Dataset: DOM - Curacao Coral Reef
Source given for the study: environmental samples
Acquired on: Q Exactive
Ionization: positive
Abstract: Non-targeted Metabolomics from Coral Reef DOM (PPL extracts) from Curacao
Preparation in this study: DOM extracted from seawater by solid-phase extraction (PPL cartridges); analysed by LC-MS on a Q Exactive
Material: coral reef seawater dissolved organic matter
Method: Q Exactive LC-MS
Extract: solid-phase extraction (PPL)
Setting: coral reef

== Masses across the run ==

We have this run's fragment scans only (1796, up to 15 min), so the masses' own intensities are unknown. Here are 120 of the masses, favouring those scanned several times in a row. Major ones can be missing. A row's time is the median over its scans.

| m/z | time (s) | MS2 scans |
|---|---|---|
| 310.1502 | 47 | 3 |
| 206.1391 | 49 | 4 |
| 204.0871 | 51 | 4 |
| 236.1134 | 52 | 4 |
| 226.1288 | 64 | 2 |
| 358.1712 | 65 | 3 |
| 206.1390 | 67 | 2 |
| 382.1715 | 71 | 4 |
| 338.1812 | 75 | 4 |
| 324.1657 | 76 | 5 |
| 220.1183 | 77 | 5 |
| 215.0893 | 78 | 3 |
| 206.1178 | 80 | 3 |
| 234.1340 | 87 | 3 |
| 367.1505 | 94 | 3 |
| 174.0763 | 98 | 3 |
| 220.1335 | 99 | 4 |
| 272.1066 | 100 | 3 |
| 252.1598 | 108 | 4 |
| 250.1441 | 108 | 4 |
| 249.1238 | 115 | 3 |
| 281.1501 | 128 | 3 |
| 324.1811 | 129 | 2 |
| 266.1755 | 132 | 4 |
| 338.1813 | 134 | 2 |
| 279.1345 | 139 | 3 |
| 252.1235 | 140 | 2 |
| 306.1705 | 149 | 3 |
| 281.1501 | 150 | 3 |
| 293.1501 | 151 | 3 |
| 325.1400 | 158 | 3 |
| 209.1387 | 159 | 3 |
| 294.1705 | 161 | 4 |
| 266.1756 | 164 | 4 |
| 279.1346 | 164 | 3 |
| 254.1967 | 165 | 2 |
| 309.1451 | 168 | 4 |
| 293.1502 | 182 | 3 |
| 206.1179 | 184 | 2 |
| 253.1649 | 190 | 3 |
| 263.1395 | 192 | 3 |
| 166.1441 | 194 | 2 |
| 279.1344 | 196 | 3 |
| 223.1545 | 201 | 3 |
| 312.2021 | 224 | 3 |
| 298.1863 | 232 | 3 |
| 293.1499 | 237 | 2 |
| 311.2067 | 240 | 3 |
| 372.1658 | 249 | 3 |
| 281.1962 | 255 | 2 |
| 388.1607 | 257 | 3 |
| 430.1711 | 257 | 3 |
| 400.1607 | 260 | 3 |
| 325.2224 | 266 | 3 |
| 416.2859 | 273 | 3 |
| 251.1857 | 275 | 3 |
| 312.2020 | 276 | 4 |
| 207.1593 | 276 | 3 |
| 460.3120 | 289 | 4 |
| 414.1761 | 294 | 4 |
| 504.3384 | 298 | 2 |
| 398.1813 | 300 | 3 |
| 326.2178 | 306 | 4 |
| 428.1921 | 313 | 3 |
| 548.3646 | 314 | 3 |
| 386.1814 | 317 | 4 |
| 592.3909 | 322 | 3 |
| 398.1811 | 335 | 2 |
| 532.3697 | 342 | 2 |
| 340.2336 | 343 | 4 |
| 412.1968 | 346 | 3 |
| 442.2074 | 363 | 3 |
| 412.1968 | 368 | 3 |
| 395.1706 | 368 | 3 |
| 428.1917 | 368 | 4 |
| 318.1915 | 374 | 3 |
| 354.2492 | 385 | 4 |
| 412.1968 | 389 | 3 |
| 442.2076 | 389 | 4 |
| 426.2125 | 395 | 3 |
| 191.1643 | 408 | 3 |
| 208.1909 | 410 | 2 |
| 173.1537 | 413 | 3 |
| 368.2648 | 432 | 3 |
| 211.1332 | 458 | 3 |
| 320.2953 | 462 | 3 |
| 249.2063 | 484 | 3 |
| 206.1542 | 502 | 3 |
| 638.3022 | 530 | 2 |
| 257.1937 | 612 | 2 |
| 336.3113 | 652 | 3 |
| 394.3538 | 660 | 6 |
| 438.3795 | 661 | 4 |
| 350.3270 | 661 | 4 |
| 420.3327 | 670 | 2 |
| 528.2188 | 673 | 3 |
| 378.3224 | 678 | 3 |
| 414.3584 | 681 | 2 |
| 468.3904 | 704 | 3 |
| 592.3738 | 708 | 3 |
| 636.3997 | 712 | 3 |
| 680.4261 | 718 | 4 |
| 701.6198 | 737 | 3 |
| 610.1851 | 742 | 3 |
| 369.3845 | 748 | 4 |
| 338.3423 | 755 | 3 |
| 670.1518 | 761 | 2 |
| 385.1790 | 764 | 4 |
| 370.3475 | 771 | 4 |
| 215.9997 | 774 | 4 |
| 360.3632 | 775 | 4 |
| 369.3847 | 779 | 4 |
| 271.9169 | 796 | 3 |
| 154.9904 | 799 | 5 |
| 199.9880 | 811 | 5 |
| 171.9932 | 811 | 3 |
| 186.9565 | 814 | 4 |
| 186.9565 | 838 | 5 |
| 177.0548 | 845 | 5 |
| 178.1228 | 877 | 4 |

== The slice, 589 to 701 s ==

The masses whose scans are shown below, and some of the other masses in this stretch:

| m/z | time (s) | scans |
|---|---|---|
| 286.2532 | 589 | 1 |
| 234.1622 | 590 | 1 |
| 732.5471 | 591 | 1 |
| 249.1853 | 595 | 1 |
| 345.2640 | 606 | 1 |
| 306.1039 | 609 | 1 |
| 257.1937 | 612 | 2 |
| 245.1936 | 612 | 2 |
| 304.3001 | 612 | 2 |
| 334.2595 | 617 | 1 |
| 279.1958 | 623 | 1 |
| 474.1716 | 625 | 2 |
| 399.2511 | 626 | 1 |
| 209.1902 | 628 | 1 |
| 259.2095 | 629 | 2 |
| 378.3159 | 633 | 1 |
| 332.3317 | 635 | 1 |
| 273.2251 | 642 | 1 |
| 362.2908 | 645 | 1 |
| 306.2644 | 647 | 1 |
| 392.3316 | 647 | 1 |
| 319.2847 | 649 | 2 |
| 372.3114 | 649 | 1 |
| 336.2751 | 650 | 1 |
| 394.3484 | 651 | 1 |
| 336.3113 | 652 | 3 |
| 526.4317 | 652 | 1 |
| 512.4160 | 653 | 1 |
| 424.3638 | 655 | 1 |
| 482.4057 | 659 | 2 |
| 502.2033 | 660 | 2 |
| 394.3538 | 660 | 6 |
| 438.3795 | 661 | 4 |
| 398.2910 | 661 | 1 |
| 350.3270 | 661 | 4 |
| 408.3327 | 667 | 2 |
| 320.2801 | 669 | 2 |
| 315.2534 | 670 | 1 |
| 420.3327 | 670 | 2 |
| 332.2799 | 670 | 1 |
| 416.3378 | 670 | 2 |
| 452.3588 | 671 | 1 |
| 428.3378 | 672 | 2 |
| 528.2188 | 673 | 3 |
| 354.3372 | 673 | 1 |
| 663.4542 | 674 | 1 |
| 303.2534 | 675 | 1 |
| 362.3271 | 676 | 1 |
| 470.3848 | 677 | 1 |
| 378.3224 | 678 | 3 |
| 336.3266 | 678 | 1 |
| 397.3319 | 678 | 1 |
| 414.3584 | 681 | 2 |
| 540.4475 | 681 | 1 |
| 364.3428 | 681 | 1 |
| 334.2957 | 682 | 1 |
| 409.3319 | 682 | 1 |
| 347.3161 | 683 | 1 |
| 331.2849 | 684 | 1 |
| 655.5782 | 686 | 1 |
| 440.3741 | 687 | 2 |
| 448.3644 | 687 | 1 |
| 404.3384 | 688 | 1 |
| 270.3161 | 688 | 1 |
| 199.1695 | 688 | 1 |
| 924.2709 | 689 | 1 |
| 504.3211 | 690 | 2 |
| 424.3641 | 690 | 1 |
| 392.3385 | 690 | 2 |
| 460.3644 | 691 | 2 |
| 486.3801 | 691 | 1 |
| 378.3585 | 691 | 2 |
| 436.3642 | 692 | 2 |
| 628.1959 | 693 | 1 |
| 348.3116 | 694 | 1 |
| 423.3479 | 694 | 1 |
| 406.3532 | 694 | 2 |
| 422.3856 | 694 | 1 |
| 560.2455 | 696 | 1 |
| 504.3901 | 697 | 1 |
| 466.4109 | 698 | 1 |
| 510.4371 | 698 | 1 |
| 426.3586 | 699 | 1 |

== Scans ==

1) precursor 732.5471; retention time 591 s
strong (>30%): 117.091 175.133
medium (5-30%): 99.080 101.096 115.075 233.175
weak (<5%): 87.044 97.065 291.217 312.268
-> Likely PPG (12), CC(O)COC(C)COC(C)COC(C)COC(C)COC(C)COC(C)COC(C)COC(C)COC(C)COC(C)COC(C)CO (C36H74O13, [M+NH4]+). (p = 0.89). Class: Organooxygen compounds.
Peak assignments: 233.175 C12H25O4+ | 175.133 C9H19O3+ | 117.091 C6H13O2+ | 115.075 C6H11O2+ | 101.096 C6H13O+ | 99.080 C6H11O+
Structure candidates for C36H74O13 [M+NH4]+, most likely first: PPG (12), CC(O)COC(C)COC(C)COC(C)COC(C)COC(C)COC(C)COC(C)COC(C)COC(C)COC(C)COC(C)CO, p=89% | other, p=11%

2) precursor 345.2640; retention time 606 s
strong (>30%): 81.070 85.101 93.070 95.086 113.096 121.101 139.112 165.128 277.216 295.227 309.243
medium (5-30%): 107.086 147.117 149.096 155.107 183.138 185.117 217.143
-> A weak lead: FA 18:1;O3 methyl ester, C19H36O5, [M+H]+. (p = 0.54).
Peak assignments: 309.243 C19H33O3+ | 295.227 C18H31O3+ | 277.216 C18H29O2+ | 217.143 C11H21O4+ | 185.117 C10H17O3+ | 183.138 C11H19O2+ | 165.128 C11H17O+ | 155.107 C9H15O2+ | 149.096 C10H13O+ | 147.117 C11H15+ | 139.112 C9H15O+ | 121.101 C9H13+ | 113.096 C7H13O+ | 107.086 C8H11+ | 95.086 C7H11+ | 93.070 C7H9+ | 85.101 C6H13+ | 81.070 C6H9+

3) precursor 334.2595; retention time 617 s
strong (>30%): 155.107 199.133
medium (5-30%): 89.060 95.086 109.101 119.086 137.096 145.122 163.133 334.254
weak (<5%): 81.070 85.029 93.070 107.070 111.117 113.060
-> Likely formula C17H32O5 ([M+NH4]+, ion C17H36NO5+). A better scan would help confirm this. (p = 0.86).
Peak assignments: 163.133 C8H19O3+ | 155.107 C9H15O2+ | 145.122 C8H17O2+ | 137.096 C9H13O+ | 119.086 C9H11+ | 109.101 C8H13+ | 95.086 C7H11+ | 93.070 C7H9+

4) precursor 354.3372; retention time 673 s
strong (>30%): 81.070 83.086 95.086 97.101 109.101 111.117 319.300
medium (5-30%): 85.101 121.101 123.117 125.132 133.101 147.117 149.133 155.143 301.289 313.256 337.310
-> Ion formula C22H44NO2+; adduct and structure open. (p = 0.96).
Peak assignments: 337.310 C22H41O2+ | 319.300 C22H39O+ | 301.289 C22H37+ | 155.143 C10H19O+ | 149.133 C11H17+ | 147.117 C11H15+ | 133.101 C10H13+ | 125.132 C9H17+ | 123.117 C9H15+ | 121.101 C9H13+ | 111.117 C8H15+ | 109.101 C8H13+ | 97.101 C7H13+ | 95.086 C7H11+ | 85.101 C6H13+ | 83.086 C6H11+ | 81.070 C6H9+

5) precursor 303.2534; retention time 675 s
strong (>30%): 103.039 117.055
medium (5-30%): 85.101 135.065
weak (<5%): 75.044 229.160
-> Likely formula C17H34O4 ([M+H]+, ion C17H35O4+). (p = 0.98).
Peak assignments: 135.065 C5H11O4+ | 117.055 C5H9O3+ | 103.039 C4H7O3+ | 85.101 C6H13+ | 75.044 C3H7O2+

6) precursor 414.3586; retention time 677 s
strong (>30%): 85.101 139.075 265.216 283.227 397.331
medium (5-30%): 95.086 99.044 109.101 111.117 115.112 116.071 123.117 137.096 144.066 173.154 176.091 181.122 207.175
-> Likely formula C24H44O4 ([M+NH4]+, ion C24H48NO4+). (p = 0.85).
Peak assignments: 397.331 C24H45O4+ | 283.227 C17H31O3+ | 207.175 C14H23O+ | 181.122 C11H17O2+ | 176.091 C7H14NO4+ | 173.154 C10H21O2+ | 139.075 C8H11O2+ | 137.096 C9H13O+ | 123.117 C9H15+ | 115.112 C7H15O+ | 111.117 C8H15+ | 109.101 C8H13+ | 99.044 C5H7O2+ | 95.086 C7H11+ | 85.101 C6H13+

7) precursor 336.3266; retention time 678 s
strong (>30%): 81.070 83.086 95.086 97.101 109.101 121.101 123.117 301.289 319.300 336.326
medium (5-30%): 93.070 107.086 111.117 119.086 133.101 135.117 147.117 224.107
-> Ion formula C22H42NO+; adduct and structure open. (p = 0.99).
Peak assignments: 336.326 C22H42NO+ precursor | 319.300 C22H39O+ | 301.289 C22H37+ | 147.117 C11H15+ | 135.117 C10H15+ | 133.101 C10H13+ | 123.117 C9H15+ | 121.101 C9H13+ | 119.086 C9H11+ | 111.117 C8H15+ | 109.101 C8H13+ | 107.086 C8H11+ | 97.101 C7H13+ | 95.086 C7H11+ | 93.070 C7H9+ | 83.086 C6H11+ | 81.070 C6H9+

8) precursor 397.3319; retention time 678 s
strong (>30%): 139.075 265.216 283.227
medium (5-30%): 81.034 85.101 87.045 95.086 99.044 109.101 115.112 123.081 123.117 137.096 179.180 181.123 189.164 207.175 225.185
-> Comes out with scan 6, and together they fit one molecule, C24H44O4, as [M+NH4]+ there and [M+H]+ here. That would make the ion C24H45O4+.
Peak assignments: 283.227 C17H31O3+ | 265.216 C17H29O2+ | 225.185 C14H25O2+ | 207.175 C14H23O+ | 189.164 C14H21+ | 181.123 C11H17O2+ | 179.180 C13H23+ | 139.075 C8H11O2+ | 137.096 C9H13O+ | 123.117 C9H15+ | 123.081 C8H11O+ | 115.112 C7H15O+ | 109.101 C8H13+ | 99.044 C5H7O2+ | 95.086 C7H11+ | 87.045 C4H7O2+ | 85.101 C6H13+ | 81.034 C5H5O+

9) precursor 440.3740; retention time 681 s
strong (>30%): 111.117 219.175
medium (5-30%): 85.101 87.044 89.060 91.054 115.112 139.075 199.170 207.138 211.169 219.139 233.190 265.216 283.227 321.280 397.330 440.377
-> Best ion formula, uncertain: C26H50NO4+. (p = 0.81).
Peak assignments: 440.377 C26H50NO4+ precursor | 397.330 C24H45O4+ | 321.280 C21H37O2+ | 283.227 C17H31O3+ | 265.216 C17H29O2+ | 233.190 C16H25O+ | 219.175 C15H23O+ | 219.139 C14H19O2+ | 211.169 C13H23O2+ | 207.138 C13H19O2+ | 199.170 C12H23O2+ | 139.075 C8H11O2+ | 115.112 C7H15O+ | 111.117 C8H15+ | 91.054 C7H7+ | 87.044 C4H7O2+ | 85.101 C6H13+

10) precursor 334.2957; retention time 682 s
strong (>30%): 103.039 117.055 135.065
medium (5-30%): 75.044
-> Ion formula C18H40NO4+; adduct and structure open. (p = 1.00).
Peak assignments: 135.065 C5H11O4+ | 117.055 C5H9O3+ | 103.039 C4H7O3+ | 75.044 C3H7O2+

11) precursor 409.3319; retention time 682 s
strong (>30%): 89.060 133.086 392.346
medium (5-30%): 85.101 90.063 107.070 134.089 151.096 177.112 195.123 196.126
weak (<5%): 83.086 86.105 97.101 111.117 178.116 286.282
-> Best ion formula, uncertain: C25H45O4+. This ion alone may not settle the call. (p = 0.79).
Peak assignments: 151.096 C6H15O4+ | 111.117 C8H15+ | 107.070 C4H11O3+ | 85.101 C6H13+

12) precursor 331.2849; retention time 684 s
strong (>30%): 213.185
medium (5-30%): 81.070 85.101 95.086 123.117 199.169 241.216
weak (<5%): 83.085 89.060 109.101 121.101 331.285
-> Best ion formula, uncertain: C19H39O4+. (p = 0.80).
Peak assignments: 331.285 C19H39O4+ precursor | 241.216 C15H29O2+ | 213.185 C13H25O2+ | 199.169 C12H23O2+ | 123.117 C9H15+ | 109.101 C8H13+ | 95.086 C7H11+ | 85.101 C6H13+ | 81.070 C6H9+

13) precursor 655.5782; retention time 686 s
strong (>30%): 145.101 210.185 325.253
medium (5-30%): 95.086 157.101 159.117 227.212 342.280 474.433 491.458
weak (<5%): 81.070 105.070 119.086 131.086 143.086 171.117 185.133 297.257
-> Formula candidates: C42H75N2O3+, score 0.51. The first would be C42H74N2O3 as [M+H]+. If C42H75N2O3+: assigned ions: 491.458 C31H59N2O2+, 342.280 C23H36NO+, 325.253 C23H33O+, 227.212 C13H27N2O+, 210.185 C13H24NO+, 159.117 C12H15+, 157.101 C12H13+, 145.101 C11H13+, 143.086 C11H11+, 131.086 C10H11+, 95.086 C7H11+.

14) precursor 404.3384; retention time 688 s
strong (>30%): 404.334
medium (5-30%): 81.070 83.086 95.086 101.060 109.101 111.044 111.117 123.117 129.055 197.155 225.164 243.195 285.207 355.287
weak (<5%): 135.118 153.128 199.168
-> Fragments with one fitting formula: 123.117 C9H15+, 111.117 C8H15+, 111.044 C6H7O2+, 109.101 C8H13+, 101.060 C5H9O2+, 95.086 C7H11+, 83.086 C6H11+, 81.070 C6H9+.

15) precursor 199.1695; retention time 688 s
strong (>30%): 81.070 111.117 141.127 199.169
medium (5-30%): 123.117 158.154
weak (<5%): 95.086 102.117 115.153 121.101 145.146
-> Likely formula C12H22O2 ([M+H]+, ion C12H23O2+). (p = 0.85).
Peak assignments: 199.169 C12H23O2+ precursor | 141.127 C9H17O+ | 123.117 C9H15+ | 121.101 C9H13+ | 111.117 C8H15+ | 95.086 C7H11+ | 81.070 C6H9+
Structure candidates for C12H22O2 [M+H]+, most likely first: 2,6-Dimethyl-5-heptenal propyleneglycol acetal, CC(C)=CCCC(C)C1OCC(C)O1, p=14% | Allyl nonanoate, C=CCOC(=O)CCCCCCCC, p=6% | other, p=80%

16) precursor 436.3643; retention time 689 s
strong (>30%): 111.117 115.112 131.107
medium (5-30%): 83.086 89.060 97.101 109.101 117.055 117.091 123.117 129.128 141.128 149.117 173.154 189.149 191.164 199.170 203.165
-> Likely formula C23H46O6 ([M+NH4]+, ion C23H50NO6+). A better scan would help confirm this. (p = 0.77).
Peak assignments: 203.165 C11H23O3+ | 199.170 C12H23O2+ | 191.164 C10H23O3+ | 189.149 C10H21O3+ | 173.154 C10H21O2+ | 149.117 C7H17O3+ | 141.128 C9H17O+ | 131.107 C7H15O2+ | 129.128 C8H17O+ | 123.117 C9H15+ | 117.091 C6H13O2+ | 117.055 C5H9O3+ | 115.112 C7H15O+ | 111.117 C8H15+ | 109.101 C8H13+ | 97.101 C7H13+ | 83.086 C6H11+

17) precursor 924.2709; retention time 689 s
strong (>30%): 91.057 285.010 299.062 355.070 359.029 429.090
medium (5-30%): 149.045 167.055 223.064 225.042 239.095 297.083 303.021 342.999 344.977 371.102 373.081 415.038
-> Likely siloxane background ion. (p = 0.95)

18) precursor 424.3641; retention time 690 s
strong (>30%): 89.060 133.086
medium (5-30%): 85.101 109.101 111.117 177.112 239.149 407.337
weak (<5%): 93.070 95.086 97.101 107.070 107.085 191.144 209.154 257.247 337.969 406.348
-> [M+NH4]+ of C22H46O6; probably Laureth-5, CCCCCCCCCCCCOCCOCCOCCOCCOCCO or a near isomer. (p = 0.80). Class: Organooxygen compounds.
Peak assignments: 407.337 C22H47O6+ | 239.149 C10H23O6+ | 111.117 C8H15+ | 109.101 C8H13+ | 97.101 C7H13+ | 95.086 C7H11+ | 93.070 C7H9+ | 85.101 C6H13+

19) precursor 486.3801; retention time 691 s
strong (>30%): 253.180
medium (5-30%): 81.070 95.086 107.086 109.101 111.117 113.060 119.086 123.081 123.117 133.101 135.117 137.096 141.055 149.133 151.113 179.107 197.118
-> Likely formula C27H48O6 ([M+NH4]+, ion C27H52NO6+). (p = 0.81).
Peak assignments: 253.180 C15H25O3+ | 197.118 C11H17O3+ | 179.107 C11H15O2+ | 151.113 C10H15O+ | 149.133 C11H17+ | 141.055 C7H9O3+ | 137.096 C9H13O+ | 135.117 C10H15+ | 133.101 C10H13+ | 123.117 C9H15+ | 123.081 C8H11O+ | 119.086 C9H11+ | 113.060 C6H9O2+ | 111.117 C8H15+ | 109.101 C8H13+ | 107.086 C8H11+ | 95.086 C7H11+ | 81.070 C6H9+

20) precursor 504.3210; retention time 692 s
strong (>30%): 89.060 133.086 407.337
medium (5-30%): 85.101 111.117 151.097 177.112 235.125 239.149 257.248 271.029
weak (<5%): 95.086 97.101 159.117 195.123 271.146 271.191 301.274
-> [M+NH4]+ of C22H46O9S; probably C12-alkyl-5-ethoxy-sulfate, CCCCCCCCCCCCOCCOCCOCCOCCOCCOS(=O)(=O)O or a near isomer. (p = 0.73). Class: Organic sulfuric acids and derivatives.
Peak assignments: 407.337 C22H47O6+ | 301.274 C18H37O3+ | 257.248 C16H33O2+ | 239.149 C10H23O6+ | 177.112 C8H17O4+ | 151.097 C6H15O4+ | 133.086 C6H13O3+ | 111.117 C8H15+ | 89.060 C4H9O2+ | 85.101 C6H13+

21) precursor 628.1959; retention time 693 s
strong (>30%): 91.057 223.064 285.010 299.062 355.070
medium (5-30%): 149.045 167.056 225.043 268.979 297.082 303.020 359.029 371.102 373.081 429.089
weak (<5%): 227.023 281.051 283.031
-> Likely siloxane background ion. (p = 0.95)

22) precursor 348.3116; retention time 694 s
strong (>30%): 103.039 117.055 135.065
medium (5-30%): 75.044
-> Ion formula C19H42NO4+; adduct and structure open. (p = 0.99).
Peak assignments: 135.065 C5H11O4+ | 117.055 C5H9O3+ | 103.039 C4H7O3+ | 75.044 C3H7O2+

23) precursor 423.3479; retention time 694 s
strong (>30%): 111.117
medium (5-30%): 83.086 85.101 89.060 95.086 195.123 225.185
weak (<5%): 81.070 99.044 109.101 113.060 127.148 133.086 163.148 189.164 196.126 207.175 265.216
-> Formula candidates: C26H47O4+, score 0.76. If C26H47O4+: peaks explained: 225.185 C14H25O2+, 207.175 C14H23O+, 163.148 C12H19+, 111.117 C8H15+, 109.101 C8H13+, 95.086 C7H11+, 85.101 C6H13+, 83.086 C6H11+.

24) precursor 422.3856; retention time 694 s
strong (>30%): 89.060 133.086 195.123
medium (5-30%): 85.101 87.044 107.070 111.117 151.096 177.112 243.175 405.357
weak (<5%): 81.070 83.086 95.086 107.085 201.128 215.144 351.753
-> Fragments with one fitting formula: 151.096 C6H15O4+, 133.086 C6H13O3+, 111.117 C8H15+, 107.070 C4H11O3+, 89.060 C4H9O2+, 87.044 C4H7O2+, 85.101 C6H13+. Possible markers: 133.086 (polyethylene glycol unit), 89.060 (polyethylene glycol unit).

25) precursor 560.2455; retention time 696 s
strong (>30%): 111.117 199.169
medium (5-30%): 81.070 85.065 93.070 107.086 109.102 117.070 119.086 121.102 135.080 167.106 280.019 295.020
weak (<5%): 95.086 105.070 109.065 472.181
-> Formula candidates: C24H38N3O12+, score 0.78. The first would be C24H37N3O12 as [M+H]+. If C24H38N3O12+: peaks explained: 472.181 C21H30NO11+, 295.020 C11H7N2O8+, 280.019 C10H6N3O7+, 199.169 C12H23O2+, 167.106 C10H15O2+, 135.080 C9H11O+, 121.102 C9H13+, 119.086 C9H11+, 117.070 C9H9+, 111.117 C8H15+, 109.102 C8H13+, 109.065 C7H9O+, 107.086 C8H11+, 105.070 C8H9+, 95.086 C7H11+, 93.070 C7H9+, 85.065 C5H9O+, 81.070 C6H9+.

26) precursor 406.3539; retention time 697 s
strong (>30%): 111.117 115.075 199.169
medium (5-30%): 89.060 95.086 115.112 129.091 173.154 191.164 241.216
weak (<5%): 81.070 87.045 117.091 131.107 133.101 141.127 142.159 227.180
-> Formula candidates: C22H48NO5+, score 0.45. Fragments with one fitting formula: 173.154 C10H21O2+, 129.091 C7H13O2+, 115.112 C7H15O+, 115.075 C6H11O2+, 111.117 C8H15+, 95.086 C7H11+, 89.060 C4H9O2+.

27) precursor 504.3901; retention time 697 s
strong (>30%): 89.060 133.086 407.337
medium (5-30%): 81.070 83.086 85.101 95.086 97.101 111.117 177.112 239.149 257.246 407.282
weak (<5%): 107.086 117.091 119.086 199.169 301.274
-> Best ion formula, uncertain: C27H54NO7+. This ion alone may not settle the call. (p = 0.72).
Peak assignments: 407.337 C22H47O6+ | 301.274 C18H37O3+ | 239.149 C10H23O6+ | 119.086 C9H11+ | 117.091 C6H13O2+ | 111.117 C8H15+ | 107.086 C8H11+ | 97.101 C7H13+ | 95.086 C7H11+ | 85.101 C6H13+ | 83.086 C6H11+ | 81.070 C6H9+

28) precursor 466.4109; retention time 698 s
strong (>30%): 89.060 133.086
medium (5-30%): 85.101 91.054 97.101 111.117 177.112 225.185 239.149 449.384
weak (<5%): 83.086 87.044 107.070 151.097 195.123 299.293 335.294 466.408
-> [M+NH4]+ of C25H52O6; a weak lead is CCCCCCCCCCCCCCCOCCOCCOCCOCCOCCO or something close to it. (p = 0.52). Class: Organooxygen compounds.
Peak assignments: 466.408 C25H56NO6+ precursor | 449.384 C25H53O6+ | 239.149 C10H23O6+ | 225.185 C14H25O2+ | 111.117 C8H15+ | 97.101 C7H13+ | 91.054 C7H7+ | 85.101 C6H13+ | 83.086 C6H11+

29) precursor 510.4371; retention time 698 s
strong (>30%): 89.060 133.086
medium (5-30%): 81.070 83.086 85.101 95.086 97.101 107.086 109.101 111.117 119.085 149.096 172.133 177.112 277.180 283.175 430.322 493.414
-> Likely formula C27H56O7 ([M+NH4]+, ion C27H60NO7+). (p = 0.97). Class: Organooxygen compounds.
Peak assignments: 283.175 C12H27O7+ | 172.133 C9H18NO2+ | 149.096 C10H13O+ | 119.085 C9H11+ | 111.117 C8H15+ | 109.101 C8H13+ | 107.086 C8H11+ | 97.101 C7H13+ | 95.086 C7H11+ | 85.101 C6H13+ | 83.086 C6H11+ | 81.070 C6H9+
Structure candidates for C27H56O7 [M+NH4]+, most likely first: CCCCCCCCCCCCCCCOCCOCCOCCOCCOCCOCCO, p=52% | other, p=48%

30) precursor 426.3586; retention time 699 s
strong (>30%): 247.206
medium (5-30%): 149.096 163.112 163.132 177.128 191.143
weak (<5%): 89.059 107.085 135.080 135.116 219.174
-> Ion formula C25H48NO4+; adduct and structure open. A better scan would help confirm this. Much of the strong signal is not assigned to this ion.

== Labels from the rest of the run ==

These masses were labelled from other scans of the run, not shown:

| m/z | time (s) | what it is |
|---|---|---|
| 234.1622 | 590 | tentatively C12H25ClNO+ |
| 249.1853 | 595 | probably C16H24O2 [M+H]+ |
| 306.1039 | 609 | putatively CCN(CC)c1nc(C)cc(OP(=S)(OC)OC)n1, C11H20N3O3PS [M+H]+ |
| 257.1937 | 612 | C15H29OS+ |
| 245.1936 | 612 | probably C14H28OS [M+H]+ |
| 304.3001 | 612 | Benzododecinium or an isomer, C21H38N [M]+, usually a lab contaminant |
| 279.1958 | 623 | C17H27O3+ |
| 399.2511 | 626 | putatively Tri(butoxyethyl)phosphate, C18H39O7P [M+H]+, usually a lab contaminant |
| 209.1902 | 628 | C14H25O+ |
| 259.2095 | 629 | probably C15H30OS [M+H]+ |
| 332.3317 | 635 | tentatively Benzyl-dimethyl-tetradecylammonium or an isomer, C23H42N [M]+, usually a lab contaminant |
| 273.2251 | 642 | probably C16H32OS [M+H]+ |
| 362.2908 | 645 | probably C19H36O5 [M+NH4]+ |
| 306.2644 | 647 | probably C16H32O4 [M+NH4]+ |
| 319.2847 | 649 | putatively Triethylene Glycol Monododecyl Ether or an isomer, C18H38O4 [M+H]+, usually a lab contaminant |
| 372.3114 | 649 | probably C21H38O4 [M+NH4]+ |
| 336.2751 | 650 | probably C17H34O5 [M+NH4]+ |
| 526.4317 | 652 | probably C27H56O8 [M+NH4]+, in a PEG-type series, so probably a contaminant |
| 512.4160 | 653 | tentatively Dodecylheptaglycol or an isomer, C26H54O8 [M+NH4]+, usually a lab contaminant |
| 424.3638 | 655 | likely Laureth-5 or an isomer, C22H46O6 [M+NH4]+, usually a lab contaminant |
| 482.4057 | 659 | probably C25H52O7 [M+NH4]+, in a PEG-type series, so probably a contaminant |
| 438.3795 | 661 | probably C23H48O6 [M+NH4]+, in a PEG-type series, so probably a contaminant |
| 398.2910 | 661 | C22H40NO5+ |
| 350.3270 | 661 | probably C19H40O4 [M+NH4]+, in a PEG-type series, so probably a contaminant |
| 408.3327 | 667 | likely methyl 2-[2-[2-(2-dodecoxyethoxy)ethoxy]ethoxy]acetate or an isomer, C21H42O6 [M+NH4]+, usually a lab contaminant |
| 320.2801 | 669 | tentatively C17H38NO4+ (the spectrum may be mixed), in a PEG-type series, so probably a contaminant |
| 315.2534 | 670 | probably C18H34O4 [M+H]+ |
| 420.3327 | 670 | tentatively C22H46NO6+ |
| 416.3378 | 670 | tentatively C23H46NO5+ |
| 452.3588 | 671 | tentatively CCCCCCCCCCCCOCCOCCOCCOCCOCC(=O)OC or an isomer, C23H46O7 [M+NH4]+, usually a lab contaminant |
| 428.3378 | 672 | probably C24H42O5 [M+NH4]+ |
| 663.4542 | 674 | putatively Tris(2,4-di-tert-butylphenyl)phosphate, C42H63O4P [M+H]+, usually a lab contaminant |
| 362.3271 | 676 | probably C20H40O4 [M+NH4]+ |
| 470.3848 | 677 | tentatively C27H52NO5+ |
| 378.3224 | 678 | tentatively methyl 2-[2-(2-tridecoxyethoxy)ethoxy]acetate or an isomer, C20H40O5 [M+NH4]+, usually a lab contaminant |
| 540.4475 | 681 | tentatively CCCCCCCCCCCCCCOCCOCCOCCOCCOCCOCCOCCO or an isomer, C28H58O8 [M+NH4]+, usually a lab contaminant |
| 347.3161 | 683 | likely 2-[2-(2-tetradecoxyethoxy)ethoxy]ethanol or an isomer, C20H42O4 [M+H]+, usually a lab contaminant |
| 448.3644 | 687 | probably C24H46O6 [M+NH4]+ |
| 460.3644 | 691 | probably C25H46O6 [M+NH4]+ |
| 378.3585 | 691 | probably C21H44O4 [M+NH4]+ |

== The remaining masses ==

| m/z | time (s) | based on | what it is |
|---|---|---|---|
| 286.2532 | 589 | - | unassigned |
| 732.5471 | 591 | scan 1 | likely PPG (12), C36H74O13 [M+NH4]+, usually a lab contaminant |
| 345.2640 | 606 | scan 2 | tentatively FA 18:1;O3 methyl ester, C19H36O5 [M+H]+ |
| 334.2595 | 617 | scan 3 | probably C17H32O5 [M+NH4]+ |
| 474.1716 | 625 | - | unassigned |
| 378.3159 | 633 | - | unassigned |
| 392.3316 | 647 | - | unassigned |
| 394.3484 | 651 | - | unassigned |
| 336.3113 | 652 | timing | probably [M+NH4]+ of the molecule that gives 319.2847 (putatively Triethylene Glycol Monododecyl Ether or an isomer), usually a lab contaminant |
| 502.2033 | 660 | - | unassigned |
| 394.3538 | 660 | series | likely a PEG-type polymer or detergent, in a series with steps of C2H4O |
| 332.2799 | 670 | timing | probably [M+NH4]+ of the molecule that gives 315.2534 (C18H34O4) |
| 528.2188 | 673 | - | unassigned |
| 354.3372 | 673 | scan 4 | C22H44NO2+ |
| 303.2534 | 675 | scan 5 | probably C17H34O4 [M+H]+ |
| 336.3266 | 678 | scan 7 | C22H42NO+ |
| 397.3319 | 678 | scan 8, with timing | probably [M+H]+ of the molecule that gives 414.3584 (C24H44O4) |
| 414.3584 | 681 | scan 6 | probably C24H44O4 [M+NH4]+ |
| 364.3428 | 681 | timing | probably [M+NH4]+ of the molecule that gives 347.3161 (likely 2-[2-(2-tetradecoxyethoxy)ethoxy]ethanol or an isomer), usually a lab contaminant |
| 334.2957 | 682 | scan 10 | C18H40NO4+ |
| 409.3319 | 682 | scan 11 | tentatively C25H45O4+ |
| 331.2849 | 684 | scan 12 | tentatively C19H39O4+ |
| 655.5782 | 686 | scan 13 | unassigned |
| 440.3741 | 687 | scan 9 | tentatively C26H50NO4+ |
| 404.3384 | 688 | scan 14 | unassigned |
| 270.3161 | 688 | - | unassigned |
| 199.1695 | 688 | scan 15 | probably C12H22O2 [M+H]+ |
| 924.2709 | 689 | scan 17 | probably a siloxane background ion |
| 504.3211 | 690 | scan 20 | likely C12-alkyl-5-ethoxy-sulfate or an isomer, C22H46O9S [M+NH4]+, usually a lab contaminant |
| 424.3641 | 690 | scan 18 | likely Laureth-5 or an isomer, C22H46O6 [M+NH4]+, usually a lab contaminant |
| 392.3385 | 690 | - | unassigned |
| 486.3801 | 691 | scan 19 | probably C27H48O6 [M+NH4]+ |
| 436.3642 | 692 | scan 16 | probably C23H46O6 [M+NH4]+ |
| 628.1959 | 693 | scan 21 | probably a siloxane background ion |
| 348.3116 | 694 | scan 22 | C19H42NO4+ |
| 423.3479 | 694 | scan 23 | unassigned |
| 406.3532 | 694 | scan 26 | unassigned |
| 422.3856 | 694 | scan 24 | unassigned |
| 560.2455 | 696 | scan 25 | unassigned |
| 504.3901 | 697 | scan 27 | tentatively C27H54NO7+ |
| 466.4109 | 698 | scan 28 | tentatively CCCCCCCCCCCCCCCOCCOCCOCCOCCOCCO or an isomer, C25H52O6 [M+NH4]+, usually a lab contaminant |
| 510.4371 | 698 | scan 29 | probably C27H56O7 [M+NH4]+ |
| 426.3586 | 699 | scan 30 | probably C25H48NO4+ (the spectrum may be mixed) |

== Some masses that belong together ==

- At 649 s, 2 masses probably come from one molecule, putatively Triethylene Glycol Monododecyl Ether or an isomer (C18H38O4), usually a lab contaminant: 319.2847 [M+H]+ and 336.3113 [M+NH4]+.
- At 670 s, 2 masses probably come from one molecule, C18H34O4: 315.2534 [M+H]+ and 332.2799 [M+NH4]+.
- At 681 s, 2 masses probably come from one molecule, C24H44O4: 414.3584 [M+NH4]+ and 397.3319 [M+H]+.
- At 683 s, 2 masses probably come from one molecule, likely 2-[2-(2-tetradecoxyethoxy)ethoxy]ethanol or an isomer (C20H42O4), usually a lab contaminant: 347.3161 [M+H]+ and 364.3428 [M+NH4]+.